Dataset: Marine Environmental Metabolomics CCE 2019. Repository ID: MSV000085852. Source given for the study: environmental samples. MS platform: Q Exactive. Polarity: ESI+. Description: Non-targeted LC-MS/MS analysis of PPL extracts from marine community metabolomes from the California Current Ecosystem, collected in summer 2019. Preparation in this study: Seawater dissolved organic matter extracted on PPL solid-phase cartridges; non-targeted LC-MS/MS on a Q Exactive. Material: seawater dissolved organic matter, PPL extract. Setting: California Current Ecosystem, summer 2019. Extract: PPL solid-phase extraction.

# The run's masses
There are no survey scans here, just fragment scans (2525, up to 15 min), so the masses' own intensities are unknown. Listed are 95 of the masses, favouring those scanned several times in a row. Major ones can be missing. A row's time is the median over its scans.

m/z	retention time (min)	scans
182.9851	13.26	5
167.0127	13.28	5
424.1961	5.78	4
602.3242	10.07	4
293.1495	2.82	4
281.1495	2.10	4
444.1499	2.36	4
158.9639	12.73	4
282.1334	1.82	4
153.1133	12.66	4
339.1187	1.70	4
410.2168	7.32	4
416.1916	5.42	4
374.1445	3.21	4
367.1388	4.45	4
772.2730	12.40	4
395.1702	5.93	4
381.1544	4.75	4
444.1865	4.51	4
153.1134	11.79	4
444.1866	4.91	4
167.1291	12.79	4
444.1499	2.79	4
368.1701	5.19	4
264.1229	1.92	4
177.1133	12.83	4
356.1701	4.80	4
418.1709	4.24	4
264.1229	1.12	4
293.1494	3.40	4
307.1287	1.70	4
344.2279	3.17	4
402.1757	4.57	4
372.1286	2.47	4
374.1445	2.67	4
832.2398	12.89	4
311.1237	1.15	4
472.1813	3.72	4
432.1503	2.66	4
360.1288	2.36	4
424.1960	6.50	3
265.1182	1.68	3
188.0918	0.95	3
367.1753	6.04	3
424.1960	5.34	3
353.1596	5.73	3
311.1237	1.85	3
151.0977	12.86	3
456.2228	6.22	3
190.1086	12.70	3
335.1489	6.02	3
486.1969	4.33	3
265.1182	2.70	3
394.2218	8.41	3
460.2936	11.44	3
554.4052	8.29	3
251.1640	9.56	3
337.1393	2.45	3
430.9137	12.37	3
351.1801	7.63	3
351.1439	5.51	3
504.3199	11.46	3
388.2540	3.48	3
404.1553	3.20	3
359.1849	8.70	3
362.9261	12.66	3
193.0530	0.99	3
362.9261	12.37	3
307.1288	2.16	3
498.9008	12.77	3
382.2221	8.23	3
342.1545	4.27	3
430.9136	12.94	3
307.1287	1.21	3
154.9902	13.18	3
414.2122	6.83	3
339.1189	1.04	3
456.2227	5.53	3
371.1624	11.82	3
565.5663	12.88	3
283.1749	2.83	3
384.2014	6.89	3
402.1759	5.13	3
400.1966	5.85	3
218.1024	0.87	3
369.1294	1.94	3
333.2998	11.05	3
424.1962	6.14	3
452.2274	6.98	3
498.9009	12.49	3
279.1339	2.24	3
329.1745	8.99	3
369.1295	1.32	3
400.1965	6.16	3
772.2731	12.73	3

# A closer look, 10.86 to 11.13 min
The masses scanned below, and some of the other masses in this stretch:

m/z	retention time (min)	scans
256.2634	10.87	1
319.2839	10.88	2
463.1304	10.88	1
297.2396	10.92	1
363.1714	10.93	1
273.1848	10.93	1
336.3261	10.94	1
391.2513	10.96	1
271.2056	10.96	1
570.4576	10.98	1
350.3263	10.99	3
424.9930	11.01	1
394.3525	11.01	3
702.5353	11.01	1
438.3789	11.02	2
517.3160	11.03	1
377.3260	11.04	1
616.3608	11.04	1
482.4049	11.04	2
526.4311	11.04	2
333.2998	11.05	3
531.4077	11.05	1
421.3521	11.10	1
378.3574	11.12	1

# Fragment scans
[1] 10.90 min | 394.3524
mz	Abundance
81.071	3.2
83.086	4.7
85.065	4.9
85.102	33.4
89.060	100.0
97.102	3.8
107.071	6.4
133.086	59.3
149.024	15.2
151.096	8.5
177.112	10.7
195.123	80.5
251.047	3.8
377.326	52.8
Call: Likely formula C21H44O5 ([M+NH4]+, ion C21H48NO5+). Confidence 0.97.
Structure candidates for C21H44O5 [M+NH4]+, most likely first: 0.39 2-[2-[2-(2-tridecoxyethoxy)ethoxy]ethoxy]ethanol, CCCCCCCCCCCCCOCCOCCOCCOCCO; 0.11 2-[2-[2-[2-(11-methyldodecoxy)ethoxy]ethoxy]ethoxy]ethanol, CC(C)CCCCCCCCCCOCCOCCOCCOCCO; 0.03 CCCCCCCCCC(C)CCOCCOCCOCCOCCO (in silico); 0.47 something else
Fragment ions: 83.086: C6H11+; 85.065: C5H9O+; 85.102: C6H13+; 107.071: C4H11O3+; 151.096: C6H15O4+; 195.123: C8H19O5+

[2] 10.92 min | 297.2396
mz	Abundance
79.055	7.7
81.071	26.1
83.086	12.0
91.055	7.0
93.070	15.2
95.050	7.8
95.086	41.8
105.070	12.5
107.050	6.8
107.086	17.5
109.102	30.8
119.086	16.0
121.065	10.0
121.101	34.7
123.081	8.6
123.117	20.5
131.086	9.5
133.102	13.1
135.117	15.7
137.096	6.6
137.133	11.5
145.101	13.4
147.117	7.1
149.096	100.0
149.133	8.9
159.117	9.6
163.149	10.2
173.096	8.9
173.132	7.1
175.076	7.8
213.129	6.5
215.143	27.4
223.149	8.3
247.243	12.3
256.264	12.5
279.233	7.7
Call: Ion formula C16H34NaO3+; adduct and structure open. This ion alone may not settle the call. Confidence 0.96.
Fragment ions: 79.055: C6H7+; 81.071: C6H9+; 83.086: C6H11+; 93.070: C7H9+; 95.086: C7H11+; 107.086: C8H11+; 109.102: C8H13+; 121.101: C9H13+; 123.117: C9H15+; 135.117: C10H15+; 137.133: C10H17+; 149.133: C11H17+; 163.149: C12H19+

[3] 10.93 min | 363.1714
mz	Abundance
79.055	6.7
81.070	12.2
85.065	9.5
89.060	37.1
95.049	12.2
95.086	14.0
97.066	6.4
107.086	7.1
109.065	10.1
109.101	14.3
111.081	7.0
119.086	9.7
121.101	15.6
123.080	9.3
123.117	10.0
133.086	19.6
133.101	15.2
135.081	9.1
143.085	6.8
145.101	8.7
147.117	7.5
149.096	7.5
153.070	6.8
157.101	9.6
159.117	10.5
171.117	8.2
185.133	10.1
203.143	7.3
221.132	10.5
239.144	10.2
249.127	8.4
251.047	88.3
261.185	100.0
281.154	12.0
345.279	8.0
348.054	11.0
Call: Best ion formula, uncertain: C21H28ClO3+. This spectrum alone may not be enough to confirm it. Confidence 0.57.
Structure candidates for C21H27ClO3 [M+H]+, most likely first: 0.10 CC12CCC3C(C)(C)CCCC3(C)C1=Cc1c(cc(O)c(O)c1Cl)O2; 0.90 something else
Fragment ions: 79.055: C6H7+; 81.070: C6H9+; 85.065: C5H9O+; 95.049: C6H7O+; 95.086: C7H11+; 97.066: C6H9O+; 107.086: C8H11+; 109.065: C7H9O+; 109.101: C8H13+; 111.081: C7H11O+; 119.086: C9H11+; 121.101: C9H13+; 123.080: C8H11O+; 123.117: C9H15+; 135.081: C9H11O+; 143.085: C11H11+; 147.117: C11H15+; 149.096: C10H13O+; 153.070: C12H9+; 159.117: C12H15+; 171.117: C13H15+; 185.133: C14H17+; 203.143: C14H19O+; 239.144: C17H19O+; 249.127: C12H22ClO3+; 261.185: C17H25O2+; 281.154: C19H21O2+

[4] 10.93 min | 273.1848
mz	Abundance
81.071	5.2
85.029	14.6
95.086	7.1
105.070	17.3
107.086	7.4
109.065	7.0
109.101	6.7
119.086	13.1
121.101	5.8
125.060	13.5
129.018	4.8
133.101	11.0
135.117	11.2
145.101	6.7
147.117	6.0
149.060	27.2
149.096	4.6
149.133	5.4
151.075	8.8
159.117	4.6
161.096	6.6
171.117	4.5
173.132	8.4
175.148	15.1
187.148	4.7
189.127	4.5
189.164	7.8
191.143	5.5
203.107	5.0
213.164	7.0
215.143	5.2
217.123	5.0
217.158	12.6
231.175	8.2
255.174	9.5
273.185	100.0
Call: Ion formula C18H25O2+; adduct and structure open. Confidence 0.99.
Fragment ions: 81.071: C6H9+; 85.029: C4H5O2+; 95.086: C7H11+; 105.070: C8H9+; 107.086: C8H11+; 109.065: C7H9O+; 109.101: C8H13+; 119.086: C9H11+; 121.101: C9H13+; 125.060: C7H9O2+; 135.117: C10H15+; 147.117: C11H15+; 149.060: C9H9O2+; 149.096: C10H13O+; 149.133: C11H17+; 151.075: C9H11O2+; 159.117: C12H15+; 161.096: C11H13O+; 171.117: C13H15+; 173.132: C13H17+; 175.148: C13H19+ loss of C5H6O2; 187.148: C14H19+ loss of C4H6O2; 189.127: C13H17O+ loss of C5H8O; 189.164: C14H21+ loss of C4H4O2; 191.143: C13H19O+ loss of C5H6O; 203.107: C13H15O2+ loss of C5H10; 213.164: C16H21+ loss of C2H4O2; 215.143: C15H19O+ loss of C3H6O; 217.123: C14H17O2+ loss of C4H8; 217.158: C15H21O+ loss of C3H4O; 231.175: C16H23O+ loss of C2H2O; 255.174: C18H23O+ loss of H2O; 273.185: precursor

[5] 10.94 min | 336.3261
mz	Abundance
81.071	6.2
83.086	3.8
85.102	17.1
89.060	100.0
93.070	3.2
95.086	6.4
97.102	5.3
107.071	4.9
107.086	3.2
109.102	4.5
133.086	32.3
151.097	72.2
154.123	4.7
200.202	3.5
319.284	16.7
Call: Fragments with one fitting formula: 97.102 C7H13+, 95.086 C7H11+, 89.060 C4H9O2+, 85.102 C6H13+, 81.071 C6H9+. Commonly read as 89.060 (polyethylene glycol unit), though other structures fit.

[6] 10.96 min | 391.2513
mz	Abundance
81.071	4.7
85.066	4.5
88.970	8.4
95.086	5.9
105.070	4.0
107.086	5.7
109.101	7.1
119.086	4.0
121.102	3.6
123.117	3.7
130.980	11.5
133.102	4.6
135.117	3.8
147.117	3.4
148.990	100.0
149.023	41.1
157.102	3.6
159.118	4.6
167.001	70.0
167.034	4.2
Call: Likely formula C20H38O5S ([M+H]+, ion C20H39O5S+). Confidence 0.83.
Structure candidates for C20H38O5S [M+H]+, most likely first: 0.13 CCCCC(CC)COC(=O)CS(=O)CC(=O)OCC(CC)CCCC (in silico); 0.04 bis(2-ethylhexyl) 2-hydroxysulfanylbutanedioate, CCCCC(CC)COC(=O)CC(SO)C(=O)OCC(CC)CCCC; 0.83 something else
Fragment ions: 81.071: C6H9+; 85.066: C5H9O+; 88.970: C2HO2S+; 95.086: C7H11+; 107.086: C8H11+; 109.101: C8H13+; 119.086: C9H11+; 130.980: C4H3O3S+; 148.990: C4H5O4S+; 159.118: C12H15+; 167.001: C4H7O5S+

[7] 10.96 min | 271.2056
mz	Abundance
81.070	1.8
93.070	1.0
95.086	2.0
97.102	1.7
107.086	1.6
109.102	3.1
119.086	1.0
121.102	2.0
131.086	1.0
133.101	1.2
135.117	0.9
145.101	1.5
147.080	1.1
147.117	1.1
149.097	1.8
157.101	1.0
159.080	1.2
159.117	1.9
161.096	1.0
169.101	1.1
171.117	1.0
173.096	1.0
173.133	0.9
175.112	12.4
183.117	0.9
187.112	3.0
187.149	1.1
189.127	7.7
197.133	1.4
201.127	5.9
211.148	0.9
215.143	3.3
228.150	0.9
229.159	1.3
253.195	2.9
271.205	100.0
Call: Ion formula C19H27O+; adduct and structure open. Confidence 1.00.
Fragment ions: 81.070: C6H9+; 93.070: C7H9+; 95.086: C7H11+; 97.102: C7H13+; 107.086: C8H11+; 109.102: C8H13+; 119.086: C9H11+; 121.102: C9H13+; 131.086: C10H11+; 135.117: C10H15+; 147.080: C10H11O+; 147.117: C11H15+; 149.097: C10H13O+; 159.080: C11H11O+; 159.117: C12H15+; 161.096: C11H13O+; 169.101: C13H13+; 171.117: C13H15+; 173.133: C13H17+ loss of C6H10O; 175.112: C12H15O+ loss of C7H12; 183.117: C14H15+ loss of C5H12O; 187.112: C13H15O+ loss of C6H12; 187.149: C14H19+ loss of C5H8O; 189.127: C13H17O+ loss of C6H10; 197.133: C15H17+ loss of C4H10O; 201.127: C14H17O+ loss of C5H10; 211.148: C16H19+ loss of C3H8O; 215.143: C15H19O+ loss of C4H8; 229.159: C16H21O+ loss of C3H6; 253.195: C19H25+ loss of H2O; 271.205: precursor

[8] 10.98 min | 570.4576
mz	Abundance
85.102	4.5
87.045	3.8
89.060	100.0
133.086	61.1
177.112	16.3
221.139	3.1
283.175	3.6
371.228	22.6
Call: Likely formula C29H60O9 ([M+NH4]+, ion C29H64NO9+). Confidence 0.95. Class: Organooxygen compounds.
Structure candidates for C29H60O9 [M+NH4]+, most likely first: 0.26 CCCCCCCCCCCC(C)OCCOCCOCCOCCOCCOCCOCCOCCO; 0.14 CCCCCCCCCCCCCOCCOCCOCCOCCOCCOCCOCCOCCO; 0.04 CCCCCCCCCCC(CC)OCCOCCOCCOCCOCCOCCOCCOCCO (in silico); 0.03 CCCCCCC(CCCCCC)OCCOCCOCCOCCOCCOCCOCCOCCO (in silico); 0.53 something else
Fragment ions: 85.102: C6H13+; 89.060: C4H9O2+; 177.112: C8H17O4+; 371.228: C16H35O9+

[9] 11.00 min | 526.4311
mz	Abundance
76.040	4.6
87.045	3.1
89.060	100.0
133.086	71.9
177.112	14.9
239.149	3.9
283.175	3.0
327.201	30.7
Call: Likely formula C27H56O8 ([M+NH4]+, ion C27H60NO8+). Confidence 0.99.
Structure candidates for C27H56O8 [M+NH4]+, most likely first: 0.19 CCCCCCCCCCCCCOCCOCCOCCOCCOCCOCCOCCO; 0.10 CCCCCCCCCCCC(C)OCCOCCOCCOCCOCCOCCOCCO (in silico); 0.71 something else

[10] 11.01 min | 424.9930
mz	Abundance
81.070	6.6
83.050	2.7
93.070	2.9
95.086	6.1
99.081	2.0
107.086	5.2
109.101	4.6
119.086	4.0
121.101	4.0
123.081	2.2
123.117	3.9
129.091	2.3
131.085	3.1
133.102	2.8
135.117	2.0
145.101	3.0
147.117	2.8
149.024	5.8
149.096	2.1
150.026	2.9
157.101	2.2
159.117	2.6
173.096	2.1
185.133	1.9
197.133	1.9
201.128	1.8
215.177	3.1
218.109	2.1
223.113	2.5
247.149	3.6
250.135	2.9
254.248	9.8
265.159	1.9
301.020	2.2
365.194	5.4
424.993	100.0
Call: Fragments with one fitting formula: 159.117 C12H15+, 149.096 C10H13O+, 135.117 C10H15+, 129.091 C7H13O2+, 123.117 C9H15+, 123.081 C8H11O+, 121.101 C9H13+, 119.086 C9H11+, 109.101 C8H13+, 107.086 C8H11+, 99.081 C6H11O+, 95.086 C7H11+, 93.070 C7H9+, 83.050 C5H7O+, 81.070 C6H9+.

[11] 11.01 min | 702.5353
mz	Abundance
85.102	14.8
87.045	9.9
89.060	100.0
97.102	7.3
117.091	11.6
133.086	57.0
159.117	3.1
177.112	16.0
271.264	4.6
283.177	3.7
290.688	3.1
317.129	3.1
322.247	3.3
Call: Likely formula C35H72O12 ([M+NH4]+, ion C35H76NO12+). Confidence 0.78.
Structure candidates for C35H72O12 [M+NH4]+, most likely first: 0.47 CCCCCCCCCCCCCOCCOCCOCCOCCOCCOCCOCCOCCOCCOCCOCCO; 0.04 CC(C)CCCCCCCCCCOCCOCCOCCOCCOCCOCCOCCOCCOCCOCCOCCO; 0.49 something else
Fragment ions: 85.102: C6H13+; 87.045: C4H7O2+; 89.060: C4H9O2+; 97.102: C7H13+; 117.091: C6H13O2+; 177.112: C8H17O4+; 271.264: C17H35O2+

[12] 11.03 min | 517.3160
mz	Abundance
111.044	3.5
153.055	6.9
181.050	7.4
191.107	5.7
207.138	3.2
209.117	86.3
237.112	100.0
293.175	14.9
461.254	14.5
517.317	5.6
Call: Likely formula C30H44O7 ([M+H]+, ion C30H45O7+). Confidence 0.71.
Fragment ions: 153.055: C8H9O3+; 181.050: C9H9O4+; 191.107: C12H15O2+; 209.117: C12H17O3+; 237.112: C13H17O4+; 461.254: C26H37O7+ loss of C4H8; 517.317: precursor

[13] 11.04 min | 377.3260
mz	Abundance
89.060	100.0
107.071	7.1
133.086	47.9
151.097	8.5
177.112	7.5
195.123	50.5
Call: Elutes with scan 1, and together they fit one molecule, C21H44O5, as [M+NH4]+ there and [M+H]+ here. That would make the ion C21H45O5+.
Structure candidates for C21H44O5 [M+H]+, most likely first: 0.46 2-[2-[2-(2-tridecoxyethoxy)ethoxy]ethoxy]ethanol, CCCCCCCCCCCCCOCCOCCOCCOCCO; 0.03 2-[2-[2-[2-(11-methyldodecoxy)ethoxy]ethoxy]ethoxy]ethanol, CC(C)CCCCCCCCCCOCCOCCOCCOCCO; 0.51 something else
Fragment ions: 107.071: C4H11O3+; 151.097: C6H15O4+; 195.123: C8H19O5+

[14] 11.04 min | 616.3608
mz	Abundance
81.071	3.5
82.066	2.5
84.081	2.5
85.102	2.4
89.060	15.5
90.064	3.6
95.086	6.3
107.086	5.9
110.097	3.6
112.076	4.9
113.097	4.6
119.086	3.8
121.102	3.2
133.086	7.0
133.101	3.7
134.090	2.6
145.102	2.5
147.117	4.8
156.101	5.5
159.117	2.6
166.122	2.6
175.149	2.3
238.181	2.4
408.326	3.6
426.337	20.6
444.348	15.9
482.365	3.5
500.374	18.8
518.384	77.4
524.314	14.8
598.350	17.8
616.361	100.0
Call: Ion C31H55NO9P+; neutral C31H54NO9P, RDBE 6; structure open.
Fragment ions: 81.071: C6H9+; 95.086: C7H11+; 107.086: C8H11+; 110.097: C7H12N+; 112.076: C6H10NO+; 113.097: C7H13O+; 119.086: C9H11+; 121.102: C9H13+; 147.117: C11H15+; 426.337: C28H44NO2+; 444.348: C28H46NO3+; 518.384: C31H52NO5+ loss of H3PO4; 524.314: C28H47NO6P+ loss of C3H8O3; 616.361: precursor

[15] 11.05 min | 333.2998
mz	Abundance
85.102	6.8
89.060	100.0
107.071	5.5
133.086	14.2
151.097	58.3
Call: Tentatively 2-[2-(2-tridecoxyethoxy)ethoxy]ethanol, CCCCCCCCCCCCCOCCOCCOCCO or a related isomer (C19H40O4, [M+H]+). Confidence 0.51.
Fragment ions: 85.102: C6H13+; 107.071: C4H11O3+; 151.097: C6H15O4+

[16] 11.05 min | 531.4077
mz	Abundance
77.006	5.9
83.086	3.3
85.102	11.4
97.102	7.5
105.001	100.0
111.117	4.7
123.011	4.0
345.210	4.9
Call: Likely formula C30H58O5S ([M+H]+, ion C30H59O5S+). Confidence 0.98.
Structure candidates for C30H58O5S [M+H]+, most likely first: 0.44 Didodecyl 3,3'-sulphinylbispropionate, CCCCCCCCCCCCOC(=O)CC[S+]([O-])CCC(=O)OCCCCCCCCCCCC; 0.04 CCCCCCCCCCCCOC(=O)CCSCCC(=O)OCCCCCCC(O)CCCCC; 0.03 CCCCCCCCCCCCOC(=O)CCSCC(O)C(=O)OCCCCCCCCCCCC; 0.03 CCCCCCCCCCCCOC(=O)CCSCCC(=O)OCCCCCCCCCCCCO (in silico); 0.46 something else
Fragment ions: 77.006: C2H5OS+; 85.102: C6H13+; 97.102: C7H13+; 105.001: C3H5O2S+; 111.117: C8H15+; 345.210: C18H33O4S+

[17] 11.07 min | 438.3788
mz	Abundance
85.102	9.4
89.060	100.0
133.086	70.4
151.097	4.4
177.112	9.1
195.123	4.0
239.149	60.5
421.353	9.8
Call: Likely formula C23H48O6 ([M+NH4]+, ion C23H52NO6+). Confidence 0.98.
Fragment ions: 85.102: C6H13+; 151.097: C6H15O4+; 195.123: C8H19O5+; 239.149: C10H23O6+; 421.353: C23H49O6+ loss of NH3

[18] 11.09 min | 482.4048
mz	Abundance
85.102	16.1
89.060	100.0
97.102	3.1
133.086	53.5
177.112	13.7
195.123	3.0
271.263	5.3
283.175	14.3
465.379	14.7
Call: Likely formula C25H52O7 ([M+NH4]+, ion C25H56NO7+). Confidence 0.99.
Fragment ions: 85.102: C6H13+; 283.175: C12H27O7+; 465.379: C25H53O7+ loss of NH3

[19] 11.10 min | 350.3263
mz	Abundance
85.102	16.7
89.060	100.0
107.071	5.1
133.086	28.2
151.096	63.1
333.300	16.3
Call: Comes out with scan 15, and together they fit one molecule, C19H40O4, as [M+H]+ there and [M+NH4]+ here. Tentatively 2-[2-(2-tridecoxyethoxy)ethoxy]ethanol, CCCCCCCCCCCCCOCCOCCOCCO or a related isomer (C19H40O4, [M+NH4]+). Confidence 0.56.
Fragment ions: 85.102: C6H13+; 107.071: C4H11O3+; 151.096: C6H15O4+

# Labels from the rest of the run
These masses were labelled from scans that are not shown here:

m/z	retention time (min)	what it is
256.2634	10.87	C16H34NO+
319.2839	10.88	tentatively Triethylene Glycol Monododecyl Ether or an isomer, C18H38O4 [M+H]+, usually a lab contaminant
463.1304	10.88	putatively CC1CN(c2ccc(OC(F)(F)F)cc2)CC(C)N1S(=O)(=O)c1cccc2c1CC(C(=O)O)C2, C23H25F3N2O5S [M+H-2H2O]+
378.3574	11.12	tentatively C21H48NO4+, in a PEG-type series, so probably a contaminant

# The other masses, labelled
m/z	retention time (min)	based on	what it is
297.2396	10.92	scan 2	probably C16H34NaO3+
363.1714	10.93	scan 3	tentatively C21H28ClO3+
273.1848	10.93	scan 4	C18H25O2+
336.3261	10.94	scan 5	not assigned
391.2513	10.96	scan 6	probably C20H38O5S [M+H]+
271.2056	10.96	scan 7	C19H27O+
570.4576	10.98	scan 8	probably C29H60O9 [M+NH4]+, in a PEG-type series, so probably a contaminant
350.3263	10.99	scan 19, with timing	probably [M+NH4]+ of the molecule that gives 333.2998 (tentatively 2-[2-(2-tridecoxyethoxy)ethoxy]ethanol or an isomer), usually a lab contaminant
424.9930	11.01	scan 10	not assigned
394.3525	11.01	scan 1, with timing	probably [M+NH4]+ of the molecule that gives 377.3260 (C21H44O5)
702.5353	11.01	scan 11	probably C35H72O12 [M+NH4]+
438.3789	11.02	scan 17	probably C23H48O6 [M+NH4]+, in a PEG-type series, so probably a contaminant
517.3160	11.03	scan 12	probably C30H44O7 [M+H]+
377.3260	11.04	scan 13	probably C21H44O5 [M+H]+
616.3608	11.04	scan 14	C31H55NO9P+
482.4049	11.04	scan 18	probably C25H52O7 [M+NH4]+, in a PEG-type series, so probably a contaminant
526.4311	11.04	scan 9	probably C27H56O8 [M+NH4]+, in a PEG-type series, so probably a contaminant
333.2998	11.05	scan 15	tentatively 2-[2-(2-tridecoxyethoxy)ethoxy]ethanol or an isomer, C19H40O4 [M+H]+, usually a lab contaminant
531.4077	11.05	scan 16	probably C30H58O5S [M+H]+
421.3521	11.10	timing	probably [M+H]+ of the molecule that gives 438.3789 (C23H48O6), in a PEG-type series, so probably a contaminant

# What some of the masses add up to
- At 11.02 min, 2 masses probably come from one molecule, C23H48O6, in a PEG-type series, so probably a contaminant: 438.3789 [M+NH4]+ and 421.3521 [M+H]+.
- At 11.04 min, 2 masses probably come from one molecule, C21H44O5: 377.3260 [M+H]+ and 394.3525 [M+NH4]+.
- At 11.05 min, 2 masses probably come from one molecule, tentatively 2-[2-(2-tridecoxyethoxy)ethoxy]ethanol or an isomer (C19H40O4), usually a lab contaminant: 333.2998 [M+H]+ and 350.3263 [M+NH4]+.